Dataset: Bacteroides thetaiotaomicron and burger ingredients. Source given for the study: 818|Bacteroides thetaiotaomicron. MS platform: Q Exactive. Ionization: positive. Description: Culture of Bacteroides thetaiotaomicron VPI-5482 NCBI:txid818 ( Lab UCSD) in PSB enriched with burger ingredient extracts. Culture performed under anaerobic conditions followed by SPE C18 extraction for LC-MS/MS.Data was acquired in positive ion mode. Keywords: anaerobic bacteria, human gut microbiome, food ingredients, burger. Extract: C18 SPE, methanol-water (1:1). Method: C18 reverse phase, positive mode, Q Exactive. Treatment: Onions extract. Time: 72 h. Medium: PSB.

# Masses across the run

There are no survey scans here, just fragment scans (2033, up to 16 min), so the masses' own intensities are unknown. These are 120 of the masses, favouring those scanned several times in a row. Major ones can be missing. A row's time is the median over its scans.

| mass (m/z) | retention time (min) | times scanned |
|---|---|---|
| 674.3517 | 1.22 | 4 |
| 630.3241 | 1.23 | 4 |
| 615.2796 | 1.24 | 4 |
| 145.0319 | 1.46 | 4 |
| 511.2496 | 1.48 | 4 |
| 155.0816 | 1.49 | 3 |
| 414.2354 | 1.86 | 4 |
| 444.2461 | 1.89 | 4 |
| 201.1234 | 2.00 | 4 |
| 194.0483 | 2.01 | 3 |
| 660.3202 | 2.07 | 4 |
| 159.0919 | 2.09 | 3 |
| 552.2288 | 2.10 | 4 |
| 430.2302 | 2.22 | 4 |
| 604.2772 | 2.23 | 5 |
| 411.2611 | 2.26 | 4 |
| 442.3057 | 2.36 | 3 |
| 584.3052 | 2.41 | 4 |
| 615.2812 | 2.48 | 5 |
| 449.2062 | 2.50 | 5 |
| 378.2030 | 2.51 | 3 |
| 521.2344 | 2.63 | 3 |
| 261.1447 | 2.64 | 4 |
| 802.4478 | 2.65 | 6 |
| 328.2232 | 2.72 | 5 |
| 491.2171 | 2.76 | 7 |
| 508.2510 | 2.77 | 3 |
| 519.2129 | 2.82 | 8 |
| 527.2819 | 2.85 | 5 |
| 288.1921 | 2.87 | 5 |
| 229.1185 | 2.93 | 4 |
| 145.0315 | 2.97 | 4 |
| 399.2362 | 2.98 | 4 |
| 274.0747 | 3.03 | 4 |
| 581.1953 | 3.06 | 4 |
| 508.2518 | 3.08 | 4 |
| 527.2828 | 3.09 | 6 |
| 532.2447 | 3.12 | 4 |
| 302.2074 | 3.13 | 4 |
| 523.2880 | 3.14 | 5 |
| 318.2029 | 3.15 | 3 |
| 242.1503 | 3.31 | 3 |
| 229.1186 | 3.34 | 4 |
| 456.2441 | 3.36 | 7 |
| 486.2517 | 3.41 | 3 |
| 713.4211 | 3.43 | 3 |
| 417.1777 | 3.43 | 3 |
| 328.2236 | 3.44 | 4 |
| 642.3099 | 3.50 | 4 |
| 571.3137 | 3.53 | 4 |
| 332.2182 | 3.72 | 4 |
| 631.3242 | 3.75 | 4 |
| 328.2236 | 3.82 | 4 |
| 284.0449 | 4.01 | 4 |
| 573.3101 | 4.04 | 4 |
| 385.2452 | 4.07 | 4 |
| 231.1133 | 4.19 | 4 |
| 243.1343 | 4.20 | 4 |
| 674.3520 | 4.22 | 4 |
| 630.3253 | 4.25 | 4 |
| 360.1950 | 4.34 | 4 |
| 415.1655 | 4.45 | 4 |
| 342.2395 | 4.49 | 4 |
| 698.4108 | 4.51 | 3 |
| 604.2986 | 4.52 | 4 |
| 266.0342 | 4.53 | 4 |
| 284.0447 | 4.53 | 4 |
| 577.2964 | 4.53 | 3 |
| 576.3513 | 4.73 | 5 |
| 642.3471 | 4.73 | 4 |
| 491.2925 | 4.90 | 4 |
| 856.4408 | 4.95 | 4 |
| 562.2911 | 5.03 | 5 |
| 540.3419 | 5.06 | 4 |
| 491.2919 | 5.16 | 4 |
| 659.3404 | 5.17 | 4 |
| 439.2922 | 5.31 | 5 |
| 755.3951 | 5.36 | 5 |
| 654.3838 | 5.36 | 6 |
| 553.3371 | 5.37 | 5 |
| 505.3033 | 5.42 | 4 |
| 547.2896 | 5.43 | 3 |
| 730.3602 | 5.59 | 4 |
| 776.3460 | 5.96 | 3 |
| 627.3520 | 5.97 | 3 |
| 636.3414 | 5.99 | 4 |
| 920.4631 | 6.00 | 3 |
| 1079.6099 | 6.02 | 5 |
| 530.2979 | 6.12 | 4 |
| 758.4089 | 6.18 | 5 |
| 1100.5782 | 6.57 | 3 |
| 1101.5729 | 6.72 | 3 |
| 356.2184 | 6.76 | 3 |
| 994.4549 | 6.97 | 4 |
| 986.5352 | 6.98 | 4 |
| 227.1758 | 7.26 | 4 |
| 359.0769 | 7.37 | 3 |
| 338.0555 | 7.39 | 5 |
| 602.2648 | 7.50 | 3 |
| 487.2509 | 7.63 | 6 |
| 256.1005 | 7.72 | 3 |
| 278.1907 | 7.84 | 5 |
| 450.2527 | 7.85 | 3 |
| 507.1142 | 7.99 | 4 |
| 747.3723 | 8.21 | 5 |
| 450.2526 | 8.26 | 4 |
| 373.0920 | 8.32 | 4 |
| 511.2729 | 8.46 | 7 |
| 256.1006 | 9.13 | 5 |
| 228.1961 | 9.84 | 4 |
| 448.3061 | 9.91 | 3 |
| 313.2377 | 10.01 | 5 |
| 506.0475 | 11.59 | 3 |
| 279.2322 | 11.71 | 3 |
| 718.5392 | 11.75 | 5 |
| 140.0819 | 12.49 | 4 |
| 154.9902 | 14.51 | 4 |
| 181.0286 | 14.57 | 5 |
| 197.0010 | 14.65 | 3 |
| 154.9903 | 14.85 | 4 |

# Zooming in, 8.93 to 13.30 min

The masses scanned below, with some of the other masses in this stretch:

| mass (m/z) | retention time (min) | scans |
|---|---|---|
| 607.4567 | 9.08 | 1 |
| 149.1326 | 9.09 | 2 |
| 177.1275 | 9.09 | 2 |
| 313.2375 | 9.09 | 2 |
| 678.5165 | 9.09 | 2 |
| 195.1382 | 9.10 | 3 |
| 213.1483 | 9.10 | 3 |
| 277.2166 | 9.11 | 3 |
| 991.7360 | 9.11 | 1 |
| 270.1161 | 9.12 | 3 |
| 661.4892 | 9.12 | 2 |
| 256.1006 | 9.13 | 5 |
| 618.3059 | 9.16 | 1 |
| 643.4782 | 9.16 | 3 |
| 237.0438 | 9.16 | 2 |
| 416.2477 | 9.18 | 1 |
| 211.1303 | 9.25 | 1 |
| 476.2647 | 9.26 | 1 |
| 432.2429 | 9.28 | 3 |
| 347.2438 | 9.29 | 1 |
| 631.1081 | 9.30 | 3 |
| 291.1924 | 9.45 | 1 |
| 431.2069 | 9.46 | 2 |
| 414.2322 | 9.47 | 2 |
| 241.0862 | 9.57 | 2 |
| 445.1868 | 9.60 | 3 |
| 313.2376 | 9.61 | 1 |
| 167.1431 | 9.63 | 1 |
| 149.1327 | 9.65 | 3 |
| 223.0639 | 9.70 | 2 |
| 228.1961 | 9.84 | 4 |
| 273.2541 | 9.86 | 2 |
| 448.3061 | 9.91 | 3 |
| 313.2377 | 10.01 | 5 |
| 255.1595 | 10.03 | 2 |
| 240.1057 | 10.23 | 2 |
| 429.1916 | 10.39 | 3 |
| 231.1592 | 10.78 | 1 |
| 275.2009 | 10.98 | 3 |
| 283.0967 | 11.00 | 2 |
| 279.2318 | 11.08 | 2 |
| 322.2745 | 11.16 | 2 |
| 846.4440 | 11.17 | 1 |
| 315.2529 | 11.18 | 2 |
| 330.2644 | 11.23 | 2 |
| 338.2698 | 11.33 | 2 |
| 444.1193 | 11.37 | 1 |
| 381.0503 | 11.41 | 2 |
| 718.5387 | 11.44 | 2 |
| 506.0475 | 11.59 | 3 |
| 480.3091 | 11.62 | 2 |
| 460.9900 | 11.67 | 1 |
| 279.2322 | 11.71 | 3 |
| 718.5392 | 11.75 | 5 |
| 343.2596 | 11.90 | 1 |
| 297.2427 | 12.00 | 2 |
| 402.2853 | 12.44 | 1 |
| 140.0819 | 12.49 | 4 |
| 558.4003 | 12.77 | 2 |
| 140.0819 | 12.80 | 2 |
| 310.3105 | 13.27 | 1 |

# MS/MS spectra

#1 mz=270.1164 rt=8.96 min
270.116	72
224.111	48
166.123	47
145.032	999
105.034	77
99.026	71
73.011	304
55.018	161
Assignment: Tentative composition C13H20NO3S+. (p = 0.61). Likely class: Carboxylic acids and derivatives.
Peaks:
- 55.018: C3H3O+
- 73.011: C3H5S+
- 99.026: C5H7S+
- 105.034: C7H5O+
- 145.032: C6H9O2S+
- 166.123: C10H16NO+
- 224.111: C12H18NOS+ (CH2O2 lost)
- 270.116: C13H20NO3S+ precursor

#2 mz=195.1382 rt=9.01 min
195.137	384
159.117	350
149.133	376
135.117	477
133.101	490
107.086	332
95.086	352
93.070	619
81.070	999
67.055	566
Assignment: The ion is C12H19O2+. (p = 1.00).
Peaks:
- 67.055: C5H7+
- 81.070: C6H9+
- 93.070: C7H9+
- 95.086: C7H11+
- 107.086: C8H11+ (C4H8O2 lost)
- 133.101: C10H13+ (C2H6O2 lost)
- 135.117: C10H15+ (C2H4O2 lost)
- 149.133: C11H17+ (CH2O2 lost)
- 159.117: C12H15+ (2 H2O lost)
- 195.137: C12H19O2+ precursor

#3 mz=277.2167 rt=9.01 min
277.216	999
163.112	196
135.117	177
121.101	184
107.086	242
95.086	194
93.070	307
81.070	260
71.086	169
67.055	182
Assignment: The ion is C18H29O2+. (p = 1.00).
Peaks:
- 67.055: C5H7+
- 71.086: C5H11+
- 81.070: C6H9+
- 93.070: C7H9+
- 95.086: C7H11+
- 107.086: C8H11+
- 121.101: C9H13+
- 135.117: C10H15+
- 163.112: C11H15O+
- 277.216: C18H29O2+ precursor

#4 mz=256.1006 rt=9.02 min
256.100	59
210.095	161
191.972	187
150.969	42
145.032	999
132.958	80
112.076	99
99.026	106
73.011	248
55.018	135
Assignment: C12H18NO3S+ fits the precursor's mass; [M+H]+ of C12H17NO3S. Structure not assigned.
Peaks:
- 55.018: C3H3O+
- 73.011: C3H5S+
- 99.026: C5H7S+
- 112.076: C6H10NO+
- 145.032: C6H9O2S+
- 210.095: C11H16NOS+ (CH2O2 lost)
- 256.100: C12H18NO3S+ precursor

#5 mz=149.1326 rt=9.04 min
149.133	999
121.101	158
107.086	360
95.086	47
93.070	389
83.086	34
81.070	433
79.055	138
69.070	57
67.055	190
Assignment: The ion is C11H17+. (p = 1.00).
Peaks:
- 67.055: C5H7+ (C6H10 lost)
- 69.070: C5H9+ (C6H8 lost)
- 79.055: C6H7+ (C5H10 lost)
- 81.070: C6H9+ (C5H8 lost)
- 83.086: C6H11+ (C5H6 lost)
- 93.070: C7H9+ (C4H8 lost)
- 95.086: C7H11+ (C4H6 lost)
- 107.086: C8H11+ (C3H6 lost)
- 121.101: C9H13+ (C2H4 lost)
- 149.133: C11H17+ precursor

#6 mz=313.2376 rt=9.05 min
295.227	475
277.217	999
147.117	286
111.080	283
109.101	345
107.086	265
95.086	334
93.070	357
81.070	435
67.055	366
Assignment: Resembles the [M+H-H2O]+ spectrum of FA 18:2;O3 (m/z 311.2217); the precursor differs by +H2. That gives C18H33O4+. Reads as two more hydrogens (a reduced form). Treat the relationship as a lead only.
Peaks:
- 67.055: C5H7+
- 81.070: C6H9+
- 93.070: C7H9+
- 95.086: C7H11+
- 107.086: C8H11+
- 109.101: C8H13+
- 111.080: C7H11O+
- 147.117: C11H15+
- 277.217: C18H29O2+ (2 H2O lost)
- 295.227: C18H31O3+ (H2O lost)

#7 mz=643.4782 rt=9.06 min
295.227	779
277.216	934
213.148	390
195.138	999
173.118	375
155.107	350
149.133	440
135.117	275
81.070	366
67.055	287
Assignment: Tentative composition C36H67O9+. This ion alone may not settle the call. (p = 0.87).
Peaks:
- 67.055: C5H7+
- 81.070: C6H9+
- 135.117: C10H15+
- 149.133: C11H17+
- 155.107: C9H15O2+
- 173.118: C9H17O3+
- 195.138: C12H19O2+
- 213.148: C12H21O3+
- 277.216: C18H29O2+
- 295.227: C18H31O3+

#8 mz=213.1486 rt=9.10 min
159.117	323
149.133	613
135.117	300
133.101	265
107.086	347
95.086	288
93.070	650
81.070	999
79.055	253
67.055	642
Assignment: The ion is C12H21O3+. (p = 1.00).
Peaks:
- 67.055: C5H7+
- 79.055: C6H7+
- 81.070: C6H9+
- 93.070: C7H9+
- 95.086: C7H11+
- 107.086: C8H11+
- 133.101: C10H13+
- 135.117: C10H15+ (C2H6O3 lost)
- 149.133: C11H17+ (CH2O2 + H2O lost)
- 159.117: C12H15+ (3 H2O lost)

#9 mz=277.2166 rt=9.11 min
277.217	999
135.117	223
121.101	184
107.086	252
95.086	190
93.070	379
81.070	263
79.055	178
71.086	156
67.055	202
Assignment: The ion is C18H29O2+. (p = 1.00).
Peaks:
- 67.055: C5H7+
- 71.086: C5H11+
- 79.055: C6H7+
- 81.070: C6H9+
- 93.070: C7H9+
- 95.086: C7H11+
- 107.086: C8H11+
- 121.101: C9H13+
- 135.117: C10H15+
- 277.217: C18H29O2+ precursor

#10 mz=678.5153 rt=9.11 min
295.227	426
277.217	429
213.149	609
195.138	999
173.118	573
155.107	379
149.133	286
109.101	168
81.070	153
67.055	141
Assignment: C36H72NO10+; most likely C36H68O10 as [M+NH4]+. No structure assigned. (p = 0.75).
Peaks:
- 67.055: C5H7+
- 81.070: C6H9+
- 109.101: C8H13+
- 149.133: C11H17+
- 155.107: C9H15O2+
- 173.118: C9H17O3+
- 195.138: C12H19O2+
- 213.149: C12H21O3+
- 277.217: C18H29O2+
- 295.227: C18H31O3+

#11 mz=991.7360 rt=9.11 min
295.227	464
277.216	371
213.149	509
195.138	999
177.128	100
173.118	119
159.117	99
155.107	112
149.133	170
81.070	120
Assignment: By mass alone: 173.118 C9H17O3+, 159.117 C12H15+, 155.107 C9H15O2+, 149.133 C11H17+, 81.070 C6H9+.

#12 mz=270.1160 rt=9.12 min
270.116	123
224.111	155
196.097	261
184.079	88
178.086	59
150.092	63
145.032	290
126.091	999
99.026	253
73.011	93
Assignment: C13H20NO3S+; most likely C13H19NO3S as [M+H]+. No structure assigned. (p = 0.82).
Peaks:
- 73.011: C3H5S+
- 99.026: C5H7S+
- 126.091: C7H12NO+
- 145.032: C6H9O2S+
- 150.092: C9H12NO+
- 178.086: C10H12NO2+ (C3H8OS lost)
- 184.079: C9H14NOS+ (C4H6O2 lost)
- 196.097: C10H14NO3+ (C3H6S lost)
- 224.111: C12H18NOS+ (CH2O2 lost)
- 270.116: C13H20NO3S+ precursor

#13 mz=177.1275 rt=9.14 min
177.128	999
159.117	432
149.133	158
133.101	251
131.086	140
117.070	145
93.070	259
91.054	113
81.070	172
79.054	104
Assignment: The ion is C12H17O+. (p = 1.00).
Peaks:
- 79.054: C6H7+ (C6H10O lost)
- 81.070: C6H9+ (C6H8O lost)
- 91.054: C7H7+ (C5H10O lost)
- 93.070: C7H9+ (C5H8O lost)
- 117.070: C9H9+ (C3H8O lost)
- 131.086: C10H11+ (C2H6O lost)
- 133.101: C10H13+ (C2H4O lost)
- 149.133: C11H17+ (CO lost)
- 159.117: C12H15+ (H2O lost)
- 177.128: C12H17O+ precursor

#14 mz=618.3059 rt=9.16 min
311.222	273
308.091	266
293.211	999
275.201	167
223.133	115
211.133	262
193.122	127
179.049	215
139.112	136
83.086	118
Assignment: By mass alone: 139.112 C9H15O+, 83.086 C6H11+. Formula candidates: C28H48N3O10S+ 0.49; C36H44NO8+ 0.23.

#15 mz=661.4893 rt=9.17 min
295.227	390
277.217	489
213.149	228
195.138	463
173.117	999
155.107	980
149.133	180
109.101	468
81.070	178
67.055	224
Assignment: Appears at about the same time as scan 10, and together they fit one molecule, C36H68O10, as [M+NH4]+ there and [M+H]+ here. So this ion is probably C36H69O10+.
Peaks:
- 67.055: C5H7+
- 81.070: C6H9+
- 109.101: C8H13+
- 149.133: C11H17+
- 155.107: C9H15O2+
- 173.117: C9H17O3+
- 195.138: C12H19O2+
- 213.149: C12H21O3+
- 277.217: C18H29O2+
- 295.227: C18H31O3+

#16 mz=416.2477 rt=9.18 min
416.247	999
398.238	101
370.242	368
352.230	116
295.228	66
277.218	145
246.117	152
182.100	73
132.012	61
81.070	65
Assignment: C21H38NO5S+; most likely C21H37NO5S as [M+H]+. No structure assigned. This scan alone may not settle the call. (p = 0.72).
Peaks:
- 81.070: C6H9+
- 132.012: C4H6NO2S+
- 182.100: C10H16NS+
- 246.117: C11H20NO3S+
- 295.228: C18H31O3+
- 352.230: C20H34NO2S+ (CH2O2 + H2O lost)
- 370.242: C20H36NO3S+ (CH2O2 lost)
- 416.247: C21H38NO5S+ precursor

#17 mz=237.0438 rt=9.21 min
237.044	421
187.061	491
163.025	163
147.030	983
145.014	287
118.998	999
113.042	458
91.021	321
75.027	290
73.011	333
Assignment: C9H17OS3+; most likely C9H16OS3 as [M+H]+. No structure assigned. (p = 0.88).
Peaks:
- 73.011: C3H5S+
- 75.027: C3H7S+
- 91.021: C3H7OS+
- 113.042: C6H9S+
- 118.998: C4H7S2+
- 145.014: C6H9S2+ (C3H8OS lost)
- 147.030: C6H11S2+ (C3H6OS lost)
- 163.025: C6H11OS2+ (C3H6S lost)
- 187.061: C9H15S2+ (H2OS lost)
- 237.044: C9H17OS3+ precursor

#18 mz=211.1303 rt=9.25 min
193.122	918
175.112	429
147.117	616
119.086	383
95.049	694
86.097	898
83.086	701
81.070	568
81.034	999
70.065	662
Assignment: By mass alone: 86.097 C5H12N+, 83.086 C6H11+. Possible markers: 86.097 (leucine or isoleucine immonium).

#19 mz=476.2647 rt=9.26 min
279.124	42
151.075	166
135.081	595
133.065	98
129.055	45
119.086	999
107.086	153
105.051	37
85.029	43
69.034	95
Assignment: Tentative composition C26H38NO7+. (p = 0.61).
Peaks:
- 69.034: C4H5O+
- 85.029: C4H5O2+
- 107.086: C8H11+
- 119.086: C9H11+
- 129.055: C6H9O3+
- 133.065: C9H9O+
- 135.081: C9H11O+
- 151.075: C9H11O2+
- 279.124: C15H19O5+

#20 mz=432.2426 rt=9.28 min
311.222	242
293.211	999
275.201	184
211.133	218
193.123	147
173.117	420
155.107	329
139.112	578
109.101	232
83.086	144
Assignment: Tentative composition C21H38NO6S+. (p = 0.50).
Peaks:
- 83.086: C6H11+
- 109.101: C8H13+
- 139.112: C9H15O+
- 155.107: C9H15O2+
- 173.117: C9H17O3+
- 193.123: C12H17O2+
- 211.133: C12H19O3+
- 275.201: C18H27O2+
- 293.211: C18H29O3+
- 311.222: C18H31O4+

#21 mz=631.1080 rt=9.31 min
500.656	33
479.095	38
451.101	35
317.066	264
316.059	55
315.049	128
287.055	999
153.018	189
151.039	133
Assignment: Tentative composition C32H23O14+. (p = 0.60).
Structure candidates for C32H22O14 [M+H]+, most likely first:
- COc1cc(O)c2c(=O)c(O)c(-c3ccc4c(c3)OC3(O)C(=O)c5c(O)cc(O)cc5OC3(c3ccc(O)c(OC)c3)O4)oc2c1 (in silico): 7%
- COc1cc(O)c2c(=O)c(O)c(-c3ccc4c(c3)OC3(O)C(=O)c5c(O)cc(O)cc5OC3(c3ccc(OC)c(O)c3)O4)oc2c1 (in silico): 4%
- not listed: 89%
Peaks:
- 151.039: C8H7O3+
- 153.018: C7H5O4+
- 287.055: C15H11O6+
- 317.066: C16H13O7+

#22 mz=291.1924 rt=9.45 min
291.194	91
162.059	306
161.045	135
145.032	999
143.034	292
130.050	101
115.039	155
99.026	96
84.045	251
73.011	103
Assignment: By mass alone: 161.045 C6H9O5+, 130.050 C5H8NO3+, 115.039 C5H7O3+, 84.045 C4H6NO+. Possible markers: 84.045 (glutamate or glutamine fragment).

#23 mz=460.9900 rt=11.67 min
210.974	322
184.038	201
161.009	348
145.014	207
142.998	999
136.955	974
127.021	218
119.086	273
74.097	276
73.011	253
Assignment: By mass alone: 145.014 C5H5O5+, 119.086 C9H11+, 74.097 C4H12N+.

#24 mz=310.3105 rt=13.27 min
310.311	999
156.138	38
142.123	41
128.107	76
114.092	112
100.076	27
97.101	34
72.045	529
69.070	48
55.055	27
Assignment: Probably FA 18:1 amide of dimethylamine, C20H39NO, as [M+H]+. (p = 0.77).
Peaks:
- 55.055: C4H7+
- 69.070: C5H9+
- 72.045: C3H6NO+
- 97.101: C7H13+
- 100.076: C5H10NO+
- 114.092: C6H12NO+
- 128.107: C7H14NO+
- 142.123: C8H16NO+
- 156.138: C9H18NO+
- 310.311: C20H40NO+ precursor

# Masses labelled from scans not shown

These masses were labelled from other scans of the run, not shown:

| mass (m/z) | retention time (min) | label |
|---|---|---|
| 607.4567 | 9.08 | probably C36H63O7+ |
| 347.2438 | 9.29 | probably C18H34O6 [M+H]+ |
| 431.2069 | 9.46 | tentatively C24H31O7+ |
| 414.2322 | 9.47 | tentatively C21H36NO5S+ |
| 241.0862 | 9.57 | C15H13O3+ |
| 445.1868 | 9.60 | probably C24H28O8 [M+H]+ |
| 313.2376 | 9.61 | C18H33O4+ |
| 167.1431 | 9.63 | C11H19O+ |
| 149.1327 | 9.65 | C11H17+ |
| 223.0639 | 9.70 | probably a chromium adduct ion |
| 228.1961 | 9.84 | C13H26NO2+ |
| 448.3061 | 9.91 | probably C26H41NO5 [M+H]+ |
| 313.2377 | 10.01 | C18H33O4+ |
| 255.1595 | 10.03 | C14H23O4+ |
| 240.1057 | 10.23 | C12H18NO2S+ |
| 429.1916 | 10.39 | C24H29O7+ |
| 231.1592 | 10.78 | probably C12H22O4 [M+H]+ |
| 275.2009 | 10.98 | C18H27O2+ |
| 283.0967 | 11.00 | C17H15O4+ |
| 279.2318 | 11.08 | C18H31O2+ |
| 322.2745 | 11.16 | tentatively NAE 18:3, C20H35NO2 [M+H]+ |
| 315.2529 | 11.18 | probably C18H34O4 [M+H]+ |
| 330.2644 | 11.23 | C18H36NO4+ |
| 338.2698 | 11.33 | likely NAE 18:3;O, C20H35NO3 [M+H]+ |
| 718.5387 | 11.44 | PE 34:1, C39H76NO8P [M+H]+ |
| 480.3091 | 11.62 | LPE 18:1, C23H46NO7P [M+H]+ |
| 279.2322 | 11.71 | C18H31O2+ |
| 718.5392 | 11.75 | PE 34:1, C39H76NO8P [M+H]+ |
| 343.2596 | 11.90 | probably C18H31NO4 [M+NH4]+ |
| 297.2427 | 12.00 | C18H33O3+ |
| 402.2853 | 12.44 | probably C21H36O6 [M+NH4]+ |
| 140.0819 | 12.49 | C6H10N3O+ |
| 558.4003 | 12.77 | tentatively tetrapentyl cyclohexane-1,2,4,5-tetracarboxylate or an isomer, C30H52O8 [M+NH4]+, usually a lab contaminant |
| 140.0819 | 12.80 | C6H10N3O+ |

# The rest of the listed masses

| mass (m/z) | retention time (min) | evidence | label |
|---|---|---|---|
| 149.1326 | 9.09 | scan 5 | C11H17+ |
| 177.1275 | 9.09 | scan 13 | C12H17O+ |
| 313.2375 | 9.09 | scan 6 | C18H33O4+ |
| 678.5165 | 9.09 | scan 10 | probably C36H68O10 [M+NH4]+ |
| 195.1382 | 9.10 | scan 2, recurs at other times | C12H19O2+ (perhaps background, or a peak's tail) |
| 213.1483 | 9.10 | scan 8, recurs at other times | C12H21O3+ (perhaps background, or a peak's tail) |
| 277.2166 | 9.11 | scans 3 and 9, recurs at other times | C18H29O2+ (perhaps background, or a peak's tail) |
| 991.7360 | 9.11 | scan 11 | not assigned |
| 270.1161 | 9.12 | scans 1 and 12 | probably C13H19NO3S [M+H]+ |
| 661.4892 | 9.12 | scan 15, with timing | probably [M+H]+ of the molecule that gives 678.5165 (C36H68O10) |
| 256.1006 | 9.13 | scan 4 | probably C12H17NO3S [M+H]+ |
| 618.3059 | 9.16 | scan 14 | not assigned |
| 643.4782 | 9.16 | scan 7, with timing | probably [M+H-H2O]+ of the molecule that gives 678.5165 (C36H68O10) |
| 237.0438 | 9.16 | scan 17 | probably C9H16OS3 [M+H]+ |
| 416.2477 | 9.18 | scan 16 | probably C21H37NO5S [M+H]+ |
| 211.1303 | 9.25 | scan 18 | not assigned |
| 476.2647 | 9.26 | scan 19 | tentatively C26H38NO7+ |
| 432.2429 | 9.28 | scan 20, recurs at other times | tentatively C21H38NO6S+ (perhaps background, or a peak's tail) |
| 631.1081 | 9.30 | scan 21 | tentatively C32H23O14+ |
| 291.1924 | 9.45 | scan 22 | not assigned |
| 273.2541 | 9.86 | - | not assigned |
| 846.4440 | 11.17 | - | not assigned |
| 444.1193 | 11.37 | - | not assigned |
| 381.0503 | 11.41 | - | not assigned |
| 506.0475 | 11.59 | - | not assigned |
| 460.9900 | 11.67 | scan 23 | not assigned |
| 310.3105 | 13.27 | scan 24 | likely FA 18:1 amide of dimethylamine, C20H39NO [M+H]+, usually a lab contaminant |

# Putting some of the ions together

- At 9.09 min, 3 masses probably come from one molecule, C36H68O10: 678.5165 [M+NH4]+, 661.4892 [M+H]+ and 643.4782 [M+H-H2O]+.